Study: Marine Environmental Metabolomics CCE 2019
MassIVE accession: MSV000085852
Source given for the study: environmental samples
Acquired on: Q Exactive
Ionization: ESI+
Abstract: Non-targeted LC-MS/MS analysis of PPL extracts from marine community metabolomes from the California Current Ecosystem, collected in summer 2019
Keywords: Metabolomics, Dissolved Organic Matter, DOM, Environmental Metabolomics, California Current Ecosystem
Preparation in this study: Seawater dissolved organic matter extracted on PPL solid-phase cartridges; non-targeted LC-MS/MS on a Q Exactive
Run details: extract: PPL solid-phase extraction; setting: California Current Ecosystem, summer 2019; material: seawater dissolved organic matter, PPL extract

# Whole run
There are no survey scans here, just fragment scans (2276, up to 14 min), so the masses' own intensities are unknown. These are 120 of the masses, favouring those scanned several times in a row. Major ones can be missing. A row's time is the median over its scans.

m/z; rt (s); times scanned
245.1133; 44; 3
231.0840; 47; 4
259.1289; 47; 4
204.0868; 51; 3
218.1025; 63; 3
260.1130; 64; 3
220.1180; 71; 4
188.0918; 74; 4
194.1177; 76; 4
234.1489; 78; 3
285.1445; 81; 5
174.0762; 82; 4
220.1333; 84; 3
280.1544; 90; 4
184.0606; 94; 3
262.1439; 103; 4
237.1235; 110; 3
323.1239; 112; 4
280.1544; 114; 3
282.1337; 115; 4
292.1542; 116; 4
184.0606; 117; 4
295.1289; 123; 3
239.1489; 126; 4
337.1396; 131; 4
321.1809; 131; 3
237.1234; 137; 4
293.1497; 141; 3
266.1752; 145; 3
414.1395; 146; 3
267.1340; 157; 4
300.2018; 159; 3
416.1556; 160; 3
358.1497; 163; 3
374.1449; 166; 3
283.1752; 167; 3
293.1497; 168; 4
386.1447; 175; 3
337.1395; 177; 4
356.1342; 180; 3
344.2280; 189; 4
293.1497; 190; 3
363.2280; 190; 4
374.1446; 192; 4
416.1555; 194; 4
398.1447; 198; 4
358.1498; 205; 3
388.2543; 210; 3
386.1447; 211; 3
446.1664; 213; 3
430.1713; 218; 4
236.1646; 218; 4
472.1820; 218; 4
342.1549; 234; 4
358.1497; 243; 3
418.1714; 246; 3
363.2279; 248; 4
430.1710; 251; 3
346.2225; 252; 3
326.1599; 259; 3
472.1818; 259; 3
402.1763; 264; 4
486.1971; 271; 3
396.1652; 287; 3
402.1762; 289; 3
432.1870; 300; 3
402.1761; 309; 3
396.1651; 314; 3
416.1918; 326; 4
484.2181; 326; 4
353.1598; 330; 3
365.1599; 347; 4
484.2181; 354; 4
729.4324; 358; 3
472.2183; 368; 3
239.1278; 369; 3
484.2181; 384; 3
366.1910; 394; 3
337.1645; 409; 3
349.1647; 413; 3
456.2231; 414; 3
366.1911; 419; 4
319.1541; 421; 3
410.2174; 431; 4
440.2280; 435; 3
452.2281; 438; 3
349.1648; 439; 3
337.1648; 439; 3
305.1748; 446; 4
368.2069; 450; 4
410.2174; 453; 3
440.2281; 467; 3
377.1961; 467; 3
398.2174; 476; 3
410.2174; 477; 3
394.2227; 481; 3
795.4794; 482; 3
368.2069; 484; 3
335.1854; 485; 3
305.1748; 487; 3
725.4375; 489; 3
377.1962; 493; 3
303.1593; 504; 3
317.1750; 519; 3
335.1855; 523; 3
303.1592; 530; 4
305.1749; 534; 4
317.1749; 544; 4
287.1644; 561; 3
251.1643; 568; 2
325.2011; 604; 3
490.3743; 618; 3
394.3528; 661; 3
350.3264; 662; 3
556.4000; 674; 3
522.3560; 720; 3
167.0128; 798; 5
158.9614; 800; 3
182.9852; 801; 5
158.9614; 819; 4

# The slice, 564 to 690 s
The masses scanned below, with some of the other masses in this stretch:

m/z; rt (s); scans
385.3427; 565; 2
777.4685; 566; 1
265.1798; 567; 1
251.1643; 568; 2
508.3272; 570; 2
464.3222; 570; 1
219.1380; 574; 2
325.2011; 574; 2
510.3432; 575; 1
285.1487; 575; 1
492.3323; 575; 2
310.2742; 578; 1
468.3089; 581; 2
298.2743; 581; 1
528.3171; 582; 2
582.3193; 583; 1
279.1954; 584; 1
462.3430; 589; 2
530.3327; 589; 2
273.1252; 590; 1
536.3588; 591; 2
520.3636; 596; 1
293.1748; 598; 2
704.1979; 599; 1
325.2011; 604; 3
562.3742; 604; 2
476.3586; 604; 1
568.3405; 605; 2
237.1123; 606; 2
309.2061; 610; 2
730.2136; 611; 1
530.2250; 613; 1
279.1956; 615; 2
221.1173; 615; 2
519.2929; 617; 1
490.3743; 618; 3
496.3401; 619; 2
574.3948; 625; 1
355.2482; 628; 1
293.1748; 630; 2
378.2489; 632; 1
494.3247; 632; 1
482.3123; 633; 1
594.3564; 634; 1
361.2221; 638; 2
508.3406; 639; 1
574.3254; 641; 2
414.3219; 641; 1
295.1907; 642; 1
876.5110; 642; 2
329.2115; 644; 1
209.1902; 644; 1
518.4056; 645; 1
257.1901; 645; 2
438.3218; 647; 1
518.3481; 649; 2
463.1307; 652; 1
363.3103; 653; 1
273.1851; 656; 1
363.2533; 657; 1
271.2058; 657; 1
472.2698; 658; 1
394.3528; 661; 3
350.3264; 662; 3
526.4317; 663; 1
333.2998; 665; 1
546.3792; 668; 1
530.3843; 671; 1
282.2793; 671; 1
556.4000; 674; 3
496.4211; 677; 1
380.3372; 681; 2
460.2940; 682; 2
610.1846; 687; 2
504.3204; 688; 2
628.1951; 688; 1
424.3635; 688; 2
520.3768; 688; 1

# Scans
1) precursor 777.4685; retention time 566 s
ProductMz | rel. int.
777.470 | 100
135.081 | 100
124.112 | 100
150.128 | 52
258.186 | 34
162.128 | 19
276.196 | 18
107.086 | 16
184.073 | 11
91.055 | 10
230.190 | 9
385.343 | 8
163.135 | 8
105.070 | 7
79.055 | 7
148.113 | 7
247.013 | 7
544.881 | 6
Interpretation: Small ions: 162.128 C11H16N+, 150.128 C10H16N+, 148.113 C10H14N+, 135.081 C9H11O+, 124.112 C8H14N+, 107.086 C8H11+, 105.070 C8H9+, 91.055 C7H7+, 79.055 C6H7+. No confident formula. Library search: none.

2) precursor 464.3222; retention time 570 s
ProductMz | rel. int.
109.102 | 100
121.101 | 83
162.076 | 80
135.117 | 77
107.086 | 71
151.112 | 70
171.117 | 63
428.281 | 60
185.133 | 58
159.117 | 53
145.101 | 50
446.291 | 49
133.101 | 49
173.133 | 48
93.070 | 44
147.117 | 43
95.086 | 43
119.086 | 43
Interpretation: Tentative formulas, best first: C23H46NO8+ 0.66. Under C23H46NO8+: assigned product ions: 185.133 C14H17+, 173.133 C13H17+, 171.117 C13H15+, 162.076 C6H12NO4+, 159.117 C12H15+, 151.112 C10H15O+, 147.117 C11H15+, 135.117 C10H15+, 133.101 C10H13+, 121.101 C9H13+, 119.086 C9H11+, 109.102 C8H13+, 107.086 C8H11+, 95.086 C7H11+, 93.070 C7H9+. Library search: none.

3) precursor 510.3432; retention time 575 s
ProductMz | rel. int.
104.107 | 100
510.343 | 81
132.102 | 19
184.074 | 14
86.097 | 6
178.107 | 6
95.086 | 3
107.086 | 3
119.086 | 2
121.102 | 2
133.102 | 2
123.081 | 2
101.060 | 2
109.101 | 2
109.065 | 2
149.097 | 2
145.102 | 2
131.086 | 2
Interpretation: [M+H]+ of C28H47NO7; probably LDGCC 18:4, CCC=CCC=CCC=CCC=CCCCCC(=O)OCC(O)COC(OCC[N+](C)(C)C)C(=O)[O-] or a near isomer.
Assigned peaks: 86.097 C5H12N+; 104.107 C5H14NO+; 132.102 C6H14NO2+; 178.107 C7H16NO4+; 510.343 C28H48NO7+ precursor

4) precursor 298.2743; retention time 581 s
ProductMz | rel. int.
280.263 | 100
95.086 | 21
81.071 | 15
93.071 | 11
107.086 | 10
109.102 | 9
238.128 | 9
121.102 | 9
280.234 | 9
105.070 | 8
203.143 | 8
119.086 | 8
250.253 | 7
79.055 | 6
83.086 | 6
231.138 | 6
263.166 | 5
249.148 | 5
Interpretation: Ion formula C18H36NO2+; adduct and structure open.

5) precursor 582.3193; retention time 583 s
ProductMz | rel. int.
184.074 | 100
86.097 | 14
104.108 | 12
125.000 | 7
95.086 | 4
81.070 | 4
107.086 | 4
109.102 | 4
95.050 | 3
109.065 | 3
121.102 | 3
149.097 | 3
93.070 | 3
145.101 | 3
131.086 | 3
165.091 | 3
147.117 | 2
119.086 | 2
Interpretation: Ion formula probably C28H50NNaO8P+. This ion alone may not settle the call.
Assigned peaks: 86.097 C5H12N+; 104.108 C5H14NO+

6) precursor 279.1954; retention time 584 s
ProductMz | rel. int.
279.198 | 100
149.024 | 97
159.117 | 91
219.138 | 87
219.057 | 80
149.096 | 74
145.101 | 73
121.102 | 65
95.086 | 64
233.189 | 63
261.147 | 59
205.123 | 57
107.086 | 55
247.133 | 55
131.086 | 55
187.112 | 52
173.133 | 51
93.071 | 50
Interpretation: Ion formula C17H27O3+; adduct and structure open.
Assigned peaks: 93.071 C7H9+; 95.086 C7H11+; 107.086 C8H11+; 121.102 C9H13+; 131.086 C10H11+; 149.096 C10H13O+; 159.117 C12H15+; 173.133 C13H17+; 205.123 C13H17O2+; 219.138 C14H19O2+; 279.198 C17H27O3+ precursor

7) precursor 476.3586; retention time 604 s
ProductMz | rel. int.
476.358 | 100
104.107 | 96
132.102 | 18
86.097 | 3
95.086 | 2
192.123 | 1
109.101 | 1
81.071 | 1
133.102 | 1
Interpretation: Ion formula probably C25H50NO7+.
Assigned peaks: 104.107 C5H14NO+; 132.102 C6H14NO2+; 476.358 C25H50NO7+ precursor

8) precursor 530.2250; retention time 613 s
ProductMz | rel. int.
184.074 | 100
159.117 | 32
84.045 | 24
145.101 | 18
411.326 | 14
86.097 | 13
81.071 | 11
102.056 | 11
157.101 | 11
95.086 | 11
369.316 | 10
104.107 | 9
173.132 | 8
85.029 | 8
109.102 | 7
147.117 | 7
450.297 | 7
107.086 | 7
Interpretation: Small ions: 159.117 C12H15+, 109.102 C8H13+, 107.086 C8H11+, 104.107 C5H14NO+, 102.056 C4H8NO2+, 95.086 C7H11+, 86.097 C5H12N+, 85.029 C4H5O2+, 84.045 C4H6NO+, 81.071 C6H9+. No confident formula. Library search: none.

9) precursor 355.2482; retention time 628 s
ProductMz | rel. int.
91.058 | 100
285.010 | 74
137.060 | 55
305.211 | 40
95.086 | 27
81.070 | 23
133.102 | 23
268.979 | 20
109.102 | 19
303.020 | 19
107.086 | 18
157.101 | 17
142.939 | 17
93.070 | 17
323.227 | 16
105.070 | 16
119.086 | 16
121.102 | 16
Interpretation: C20H35O5+; most likely C20H34O5 as [M+H]+. No structure assigned.
Assigned peaks: 81.070 C6H9+; 93.070 C7H9+; 95.086 C7H11+; 105.070 C8H9+; 107.086 C8H11+; 109.102 C8H13+; 119.086 C9H11+; 121.102 C9H13+; 133.102 C10H13+; 137.060 C8H9O2+; 157.101 C12H13+; 305.211 C19H29O3+

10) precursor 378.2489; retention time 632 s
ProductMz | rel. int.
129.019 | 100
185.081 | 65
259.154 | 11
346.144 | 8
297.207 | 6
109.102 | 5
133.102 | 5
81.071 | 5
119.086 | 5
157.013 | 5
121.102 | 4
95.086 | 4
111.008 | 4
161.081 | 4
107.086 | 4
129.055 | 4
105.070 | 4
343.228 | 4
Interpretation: Tentatively Tributyl citrate, CCCCOC(=O)CC(O)(CC(=O)OCCCC)C(=O)OCCCC (C18H32O7, [M+NH4]+).
Chance of each structure for C18H32O7 [M+NH4]+: 0.57 Tributyl citrate, CCCCOC(=O)CC(O)(CC(=O)OCCCC)C(=O)OCCCC; 0.10 tris(2-methylpropyl) 2-hydroxypropane-1,2,3-tricarboxylate, CC(C)COC(=O)CC(O)(CC(=O)OCC(C)C)C(=O)OCC(C)C; 0.04 CCCCOC(=O)CC(O)(CC(=O)OCC(C)C)C(=O)OCC(C)C; 0.29 something else
Assigned peaks: 81.071 C6H9+; 109.102 C8H13+; 119.086 C9H11+; 129.019 C5H5O4+; 133.102 C10H13+; 157.013 C6H5O5+; 185.081 C9H13O4+; 297.207 C17H29O4+

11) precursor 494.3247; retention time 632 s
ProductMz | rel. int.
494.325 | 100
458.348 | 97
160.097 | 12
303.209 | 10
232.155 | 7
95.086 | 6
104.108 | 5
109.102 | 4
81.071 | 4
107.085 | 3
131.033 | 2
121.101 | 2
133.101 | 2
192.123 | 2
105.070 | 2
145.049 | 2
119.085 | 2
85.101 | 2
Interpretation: Small ions: 160.097 C7H14NO3+, 104.108 C5H14NO+, 95.086 C7H11+. No confident formula. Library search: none.

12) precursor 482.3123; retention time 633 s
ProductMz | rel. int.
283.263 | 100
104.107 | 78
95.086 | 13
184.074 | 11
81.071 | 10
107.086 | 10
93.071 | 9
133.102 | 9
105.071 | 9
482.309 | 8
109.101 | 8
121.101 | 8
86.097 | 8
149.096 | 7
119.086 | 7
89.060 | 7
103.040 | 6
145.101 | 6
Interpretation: Ion formula probably C26H44NO7+.
Assigned peaks: 81.071 C6H9+; 86.097 C5H12N+; 93.071 C7H9+; 95.086 C7H11+; 103.040 C4H7O3+; 104.107 C5H14NO+; 105.071 C8H9+; 107.086 C8H11+; 109.101 C8H13+; 119.086 C9H11+; 121.101 C9H13+; 133.102 C10H13+; 149.096 C10H13O+; 283.263 C18H35O2+; 482.309 C26H44NO7+ precursor

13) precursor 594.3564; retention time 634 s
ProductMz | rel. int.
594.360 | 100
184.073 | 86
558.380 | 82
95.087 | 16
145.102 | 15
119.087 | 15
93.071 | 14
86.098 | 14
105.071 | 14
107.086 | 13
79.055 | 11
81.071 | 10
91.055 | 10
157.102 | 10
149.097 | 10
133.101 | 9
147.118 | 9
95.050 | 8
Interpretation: Small ions: 157.102 C12H13+, 149.097 C10H13O+, 147.118 C11H15+, 133.101 C10H13+, 107.086 C8H11+, 105.071 C8H9+, 95.050 C6H7O+, 91.055 C7H7+, 79.055 C6H7+. No confident formula. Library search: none.

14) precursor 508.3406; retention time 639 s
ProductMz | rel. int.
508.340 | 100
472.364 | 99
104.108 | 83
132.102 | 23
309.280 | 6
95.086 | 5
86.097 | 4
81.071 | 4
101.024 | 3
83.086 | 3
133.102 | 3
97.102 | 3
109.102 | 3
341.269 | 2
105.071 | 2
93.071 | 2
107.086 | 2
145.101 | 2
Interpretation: Small ions: 132.102 C6H14NO2+, 104.108 C5H14NO+. No confident formula. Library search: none.

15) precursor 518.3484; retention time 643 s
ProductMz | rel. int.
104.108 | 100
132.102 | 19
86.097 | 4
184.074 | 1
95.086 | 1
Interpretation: Ion formula probably C30H48NO6+. A better scan would help confirm this.
Assigned peaks: 104.108 C5H14NO+; 132.102 C6H14NO2+

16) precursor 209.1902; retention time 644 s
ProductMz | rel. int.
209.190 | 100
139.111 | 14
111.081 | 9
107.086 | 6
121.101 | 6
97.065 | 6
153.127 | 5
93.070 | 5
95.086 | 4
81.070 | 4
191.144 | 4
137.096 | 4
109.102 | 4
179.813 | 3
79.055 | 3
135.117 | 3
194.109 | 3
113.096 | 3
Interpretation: C14H25O+; most likely C14H24O as [M+H]+. No structure assigned.
Assigned peaks: 79.055 C6H7+; 81.070 C6H9+; 93.070 C7H9+; 95.086 C7H11+; 97.065 C6H9O+; 107.086 C8H11+; 109.102 C8H13+; 111.081 C7H11O+; 121.101 C9H13+; 135.117 C10H15+; 137.096 C9H13O+; 139.111 C9H15O+; 153.127 C10H17O+; 209.190 C14H25O+ precursor

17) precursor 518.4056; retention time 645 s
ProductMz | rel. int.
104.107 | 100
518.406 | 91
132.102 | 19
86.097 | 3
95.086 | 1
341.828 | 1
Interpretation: [M+H]+ of C28H55NO7; a weak lead is LDGCC 18:0, CCCCCCCCCCCCCCCCCC(=O)OCC(O)COC(OCC[N+](C)(C)C)C(=O)[O-] or something close to it.
Assigned peaks: 104.107 C5H14NO+; 132.102 C6H14NO2+; 518.406 C28H56NO7+ precursor

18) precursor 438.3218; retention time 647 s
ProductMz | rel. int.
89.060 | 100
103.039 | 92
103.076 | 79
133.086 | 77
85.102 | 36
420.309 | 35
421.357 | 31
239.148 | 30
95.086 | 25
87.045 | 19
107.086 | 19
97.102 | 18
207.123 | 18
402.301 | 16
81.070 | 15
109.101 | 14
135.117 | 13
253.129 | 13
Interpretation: Ion formula C25H44NO5+; adduct and structure open.
Assigned peaks: 81.070 C6H9+; 85.102 C6H13+; 87.045 C4H7O2+; 95.086 C7H11+; 97.102 C7H13+; 103.039 C4H7O3+; 103.076 C5H11O2+; 107.086 C8H11+; 109.101 C8H13+; 135.117 C10H15+; 207.123 C9H19O5+; 402.301 C25H40NO3+

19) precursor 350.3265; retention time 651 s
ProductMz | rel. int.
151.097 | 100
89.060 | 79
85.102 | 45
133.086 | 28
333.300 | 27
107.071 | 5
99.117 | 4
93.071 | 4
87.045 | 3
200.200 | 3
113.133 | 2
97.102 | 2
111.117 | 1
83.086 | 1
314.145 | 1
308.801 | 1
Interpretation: [M+NH4]+ of C19H40O4; a weak lead is 2-[2-(2-tridecoxyethoxy)ethoxy]ethanol, CCCCCCCCCCCCCOCCOCCOCCO or something close to it. Class: Organooxygen compounds.
Assigned peaks: 85.102 C6H13+; 107.071 C4H11O3+; 151.097 C6H15O4+; 333.300 C19H41O4+

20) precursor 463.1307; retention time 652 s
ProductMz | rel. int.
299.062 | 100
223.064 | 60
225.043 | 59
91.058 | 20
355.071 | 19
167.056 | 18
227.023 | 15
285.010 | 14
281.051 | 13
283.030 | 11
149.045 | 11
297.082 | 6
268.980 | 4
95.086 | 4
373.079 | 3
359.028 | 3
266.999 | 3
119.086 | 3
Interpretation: C23H25F3N2O5S, [M+H-2H2O]+, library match (level 2). SMILES CC1CN(c2ccc(OC(F)(F)F)cc2)CC(C)N1S(=O)(=O)c1cccc2c1CC(C(=O)O)C2.
Assigned peaks: 91.058 C4H11S+; 281.051 C16H11NO2S+•; 283.030 C15H9NO3S+•; 297.082 C20H10FN2+; 299.062 C16H13NO3S+•; 355.071 C19H10F3N2O2+

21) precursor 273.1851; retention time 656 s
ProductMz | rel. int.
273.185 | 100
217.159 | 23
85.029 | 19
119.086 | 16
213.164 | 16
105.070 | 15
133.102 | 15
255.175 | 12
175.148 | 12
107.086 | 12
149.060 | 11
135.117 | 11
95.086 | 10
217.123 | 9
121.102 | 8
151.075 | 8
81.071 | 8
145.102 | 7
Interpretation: Ion formula C18H25O2+; adduct and structure open.
Assigned peaks: 81.071 C6H9+; 85.029 C4H5O2+; 95.086 C7H11+; 105.070 C8H9+; 107.086 C8H11+; 119.086 C9H11+; 121.102 C9H13+; 133.102 C10H13+; 135.117 C10H15+; 149.060 C9H9O2+; 151.075 C9H11O2+; 175.148 C13H19+; 213.164 C16H21+; 217.123 C14H17O2+; 217.159 C15H21O+; 255.175 C18H23O+; 273.185 C18H25O2+ precursor

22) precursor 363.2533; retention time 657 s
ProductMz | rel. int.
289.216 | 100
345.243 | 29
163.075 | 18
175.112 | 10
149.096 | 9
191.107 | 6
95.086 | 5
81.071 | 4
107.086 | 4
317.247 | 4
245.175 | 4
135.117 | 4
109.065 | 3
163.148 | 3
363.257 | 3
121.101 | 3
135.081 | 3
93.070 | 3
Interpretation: Ion formula C22H35O4+; adduct and structure open.
Assigned peaks: 81.071 C6H9+; 95.086 C7H11+; 107.086 C8H11+; 149.096 C10H13O+; 163.075 C10H11O2+; 175.112 C12H15O+; 191.107 C12H15O2+; 289.216 C19H29O2+; 345.243 C22H33O3+; 363.257 C22H35O4+ precursor

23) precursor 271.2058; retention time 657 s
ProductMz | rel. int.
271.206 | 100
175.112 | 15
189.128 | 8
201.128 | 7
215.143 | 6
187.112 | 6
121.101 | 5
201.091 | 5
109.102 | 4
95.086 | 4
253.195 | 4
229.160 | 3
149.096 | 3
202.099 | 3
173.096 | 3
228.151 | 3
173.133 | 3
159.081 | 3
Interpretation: Ion formula C19H27O+; adduct and structure open.
Assigned peaks: 95.086 C7H11+; 109.102 C8H13+; 121.101 C9H13+; 149.096 C10H13O+; 159.081 C11H11O+; 173.096 C12H13O+; 173.133 C13H17+; 175.112 C12H15O+; 187.112 C13H15O+; 189.128 C13H17O+; 201.128 C14H17O+; 228.151 C16H20O+•; 229.160 C16H21O+; 253.195 C19H25+; 271.206 C19H27O+ precursor

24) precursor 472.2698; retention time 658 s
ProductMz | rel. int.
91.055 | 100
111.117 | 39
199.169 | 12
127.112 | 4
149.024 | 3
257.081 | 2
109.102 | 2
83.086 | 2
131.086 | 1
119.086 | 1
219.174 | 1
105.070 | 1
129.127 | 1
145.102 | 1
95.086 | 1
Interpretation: Ion formula C27H38NO6+; adduct and structure open. Class: Benzene and substituted derivatives.
Assigned peaks: 91.055 C7H7+; 111.117 C8H15+; 199.169 C12H23O2+

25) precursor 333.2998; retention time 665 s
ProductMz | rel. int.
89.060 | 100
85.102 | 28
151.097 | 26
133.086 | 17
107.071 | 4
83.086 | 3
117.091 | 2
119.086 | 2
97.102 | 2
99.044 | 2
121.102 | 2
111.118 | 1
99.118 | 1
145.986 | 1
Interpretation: This mass peaks at the same time as that of scan 19, and together they fit one molecule, C19H40O4, as [M+NH4]+ there and [M+H]+ here. That would make the ion C19H41O4+.
Assigned peaks: 85.102 C6H13+; 151.097 C6H15O4+

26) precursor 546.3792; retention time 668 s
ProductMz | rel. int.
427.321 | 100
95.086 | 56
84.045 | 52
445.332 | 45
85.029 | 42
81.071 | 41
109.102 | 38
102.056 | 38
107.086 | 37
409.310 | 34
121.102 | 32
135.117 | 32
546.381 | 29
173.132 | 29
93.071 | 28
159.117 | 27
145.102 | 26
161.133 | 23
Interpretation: Ion formula C32H52NO6+; adduct and structure open.
Assigned peaks: 81.071 C6H9+; 84.045 C4H6NO+; 85.029 C4H5O2+; 93.071 C7H9+; 95.086 C7H11+; 102.056 C4H8NO2+; 107.086 C8H11+; 109.102 C8H13+; 121.102 C9H13+; 135.117 C10H15+; 159.117 C12H15+; 161.133 C12H17+; 173.132 C13H17+; 427.321 C28H43O3+; 445.332 C28H45O4+; 546.381 C32H52NO6+ precursor

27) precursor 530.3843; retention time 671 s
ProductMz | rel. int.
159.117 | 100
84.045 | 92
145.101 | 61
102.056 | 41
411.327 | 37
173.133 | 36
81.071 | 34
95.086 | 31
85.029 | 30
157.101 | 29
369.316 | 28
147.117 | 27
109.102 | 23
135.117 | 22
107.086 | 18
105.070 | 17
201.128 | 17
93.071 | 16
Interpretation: Ion formula C32H52NO5+; adduct and structure open.
Assigned peaks: 81.071 C6H9+; 84.045 C4H6NO+; 85.029 C4H5O2+; 93.071 C7H9+; 95.086 C7H11+; 102.056 C4H8NO2+; 105.070 C8H9+; 107.086 C8H11+; 109.102 C8H13+; 135.117 C10H15+; 147.117 C11H15+; 157.101 C12H13+; 159.117 C12H15+; 173.133 C13H17+; 201.128 C14H17O+; 369.316 C26H41O+; 411.327 C28H43O2+

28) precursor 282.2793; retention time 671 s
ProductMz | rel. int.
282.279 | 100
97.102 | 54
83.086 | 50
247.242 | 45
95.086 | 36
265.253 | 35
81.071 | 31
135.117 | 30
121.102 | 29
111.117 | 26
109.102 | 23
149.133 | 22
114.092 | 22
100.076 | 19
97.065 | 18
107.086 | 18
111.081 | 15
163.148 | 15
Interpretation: Tentatively the lipid FA 18:1 amide (C18H35NO, [M+H]+).
Assigned peaks: 81.071 C6H9+; 83.086 C6H11+; 95.086 C7H11+; 97.065 C6H9O+; 97.102 C7H13+; 100.076 C5H10NO+; 107.086 C8H11+; 109.102 C8H13+; 111.081 C7H11O+; 111.117 C8H15+; 114.092 C6H12NO+; 121.102 C9H13+; 135.117 C10H15+; 149.133 C11H17+; 247.242 C18H31+; 265.253 C18H33O+; 282.279 C18H36NO+ precursor

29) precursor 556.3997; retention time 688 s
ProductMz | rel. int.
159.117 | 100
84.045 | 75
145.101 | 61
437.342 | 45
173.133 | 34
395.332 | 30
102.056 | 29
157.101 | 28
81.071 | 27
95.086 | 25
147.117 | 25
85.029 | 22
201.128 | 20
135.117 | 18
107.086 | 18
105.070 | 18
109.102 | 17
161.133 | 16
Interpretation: Ion formula C34H54NO5+; adduct and structure open.
Assigned peaks: 81.071 C6H9+; 84.045 C4H6NO+; 85.029 C4H5O2+; 95.086 C7H11+; 102.056 C4H8NO2+; 105.070 C8H9+; 107.086 C8H11+; 109.102 C8H13+; 135.117 C10H15+; 147.117 C11H15+; 157.101 C12H13+; 159.117 C12H15+; 161.133 C12H17+; 173.133 C13H17+; 201.128 C14H17O+; 395.332 C28H43O+; 437.342 C30H45O2+

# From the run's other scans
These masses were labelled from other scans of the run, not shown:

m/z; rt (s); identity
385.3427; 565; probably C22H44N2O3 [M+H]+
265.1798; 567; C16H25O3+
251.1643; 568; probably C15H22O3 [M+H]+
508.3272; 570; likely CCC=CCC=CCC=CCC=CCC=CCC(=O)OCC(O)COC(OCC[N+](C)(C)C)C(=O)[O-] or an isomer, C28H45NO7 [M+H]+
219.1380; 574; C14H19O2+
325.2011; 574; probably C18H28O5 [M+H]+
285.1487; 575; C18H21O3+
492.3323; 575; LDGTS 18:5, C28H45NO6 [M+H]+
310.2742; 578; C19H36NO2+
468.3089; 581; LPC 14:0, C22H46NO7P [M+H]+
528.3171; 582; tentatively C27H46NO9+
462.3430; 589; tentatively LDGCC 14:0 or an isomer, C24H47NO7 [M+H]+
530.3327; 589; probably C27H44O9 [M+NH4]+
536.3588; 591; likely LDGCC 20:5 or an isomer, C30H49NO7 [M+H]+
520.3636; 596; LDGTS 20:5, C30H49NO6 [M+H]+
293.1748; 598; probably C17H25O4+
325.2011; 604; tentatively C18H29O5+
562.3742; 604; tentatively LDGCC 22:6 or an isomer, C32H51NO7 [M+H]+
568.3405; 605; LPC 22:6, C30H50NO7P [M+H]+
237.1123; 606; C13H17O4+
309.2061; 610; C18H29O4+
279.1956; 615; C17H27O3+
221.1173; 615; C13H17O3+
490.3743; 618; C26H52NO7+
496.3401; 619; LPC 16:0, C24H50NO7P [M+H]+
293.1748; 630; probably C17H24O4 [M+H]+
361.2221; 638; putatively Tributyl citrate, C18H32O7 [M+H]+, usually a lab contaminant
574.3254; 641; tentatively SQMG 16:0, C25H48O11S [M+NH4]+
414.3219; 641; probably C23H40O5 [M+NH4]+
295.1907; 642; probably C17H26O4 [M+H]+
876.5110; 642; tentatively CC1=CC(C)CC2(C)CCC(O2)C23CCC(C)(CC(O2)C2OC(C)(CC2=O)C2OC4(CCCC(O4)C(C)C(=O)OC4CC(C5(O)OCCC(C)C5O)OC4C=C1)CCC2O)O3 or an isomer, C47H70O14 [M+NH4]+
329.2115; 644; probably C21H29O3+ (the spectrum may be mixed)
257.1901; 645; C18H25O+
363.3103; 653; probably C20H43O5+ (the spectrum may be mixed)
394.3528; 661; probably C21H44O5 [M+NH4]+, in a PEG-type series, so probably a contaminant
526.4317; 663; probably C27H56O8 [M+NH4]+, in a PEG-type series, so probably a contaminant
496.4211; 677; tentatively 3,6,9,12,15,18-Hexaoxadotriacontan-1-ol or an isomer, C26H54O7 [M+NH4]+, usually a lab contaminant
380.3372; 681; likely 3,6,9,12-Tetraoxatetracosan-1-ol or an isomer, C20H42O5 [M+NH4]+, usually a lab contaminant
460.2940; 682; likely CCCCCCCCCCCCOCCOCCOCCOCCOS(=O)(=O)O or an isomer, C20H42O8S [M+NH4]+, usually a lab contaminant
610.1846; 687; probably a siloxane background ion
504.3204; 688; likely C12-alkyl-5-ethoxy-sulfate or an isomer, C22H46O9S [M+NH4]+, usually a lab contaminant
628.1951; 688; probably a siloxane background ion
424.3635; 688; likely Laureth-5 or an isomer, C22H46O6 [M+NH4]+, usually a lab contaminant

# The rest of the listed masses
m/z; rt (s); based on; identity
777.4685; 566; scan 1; unknown
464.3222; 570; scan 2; unknown
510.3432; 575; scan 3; likely LDGCC 18:4 or an isomer, C28H47NO7 [M+H]+
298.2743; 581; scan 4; probably C18H36NO2+
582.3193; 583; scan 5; tentatively C28H50NNaO8P+
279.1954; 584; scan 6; C17H27O3+
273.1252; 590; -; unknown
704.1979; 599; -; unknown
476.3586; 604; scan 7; tentatively C25H50NO7+
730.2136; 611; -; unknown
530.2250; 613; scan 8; unknown
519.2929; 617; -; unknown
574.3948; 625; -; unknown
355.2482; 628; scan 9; probably C20H34O5 [M+H]+
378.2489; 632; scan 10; tentatively Tributyl citrate, C18H32O7 [M+NH4]+, usually a lab contaminant
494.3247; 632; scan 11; unknown
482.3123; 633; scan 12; tentatively C26H44NO7+
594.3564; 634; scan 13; unknown
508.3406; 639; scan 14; unknown
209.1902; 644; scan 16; probably C14H24O [M+H]+
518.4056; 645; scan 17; tentatively LDGCC 18:0 or an isomer, C28H55NO7 [M+H]+
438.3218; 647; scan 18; C25H44NO5+
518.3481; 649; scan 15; tentatively C30H48NO6+
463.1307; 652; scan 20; putatively CC1CN(c2ccc(OC(F)(F)F)cc2)CC(C)N1S(=O)(=O)c1cccc2c1CC(C(=O)O)C2, C23H25F3N2O5S [M+H-2H2O]+
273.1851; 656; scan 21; C18H25O2+
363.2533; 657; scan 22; C22H35O4+
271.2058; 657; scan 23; C19H27O+
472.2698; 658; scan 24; C27H38NO6+
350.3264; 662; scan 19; tentatively 2-[2-(2-tridecoxyethoxy)ethoxy]ethanol or an isomer, C19H40O4 [M+NH4]+, usually a lab contaminant
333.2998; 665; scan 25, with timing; probably [M+H]+ of the molecule that gives 350.3264 (tentatively 2-[2-(2-tridecoxyethoxy)ethoxy]ethanol or an isomer), usually a lab contaminant
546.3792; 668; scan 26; C32H52NO6+
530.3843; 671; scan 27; C32H52NO5+
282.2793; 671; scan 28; tentatively FA 18:1 amide, C18H35NO [M+H]+, usually a lab contaminant
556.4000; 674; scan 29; C34H54NO5+
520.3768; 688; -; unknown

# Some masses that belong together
- At 662 s, 2 masses probably come from one molecule, tentatively 2-[2-(2-tridecoxyethoxy)ethoxy]ethanol or an isomer (C19H40O4), usually a lab contaminant: 350.3264 [M+NH4]+ and 333.2998 [M+H]+.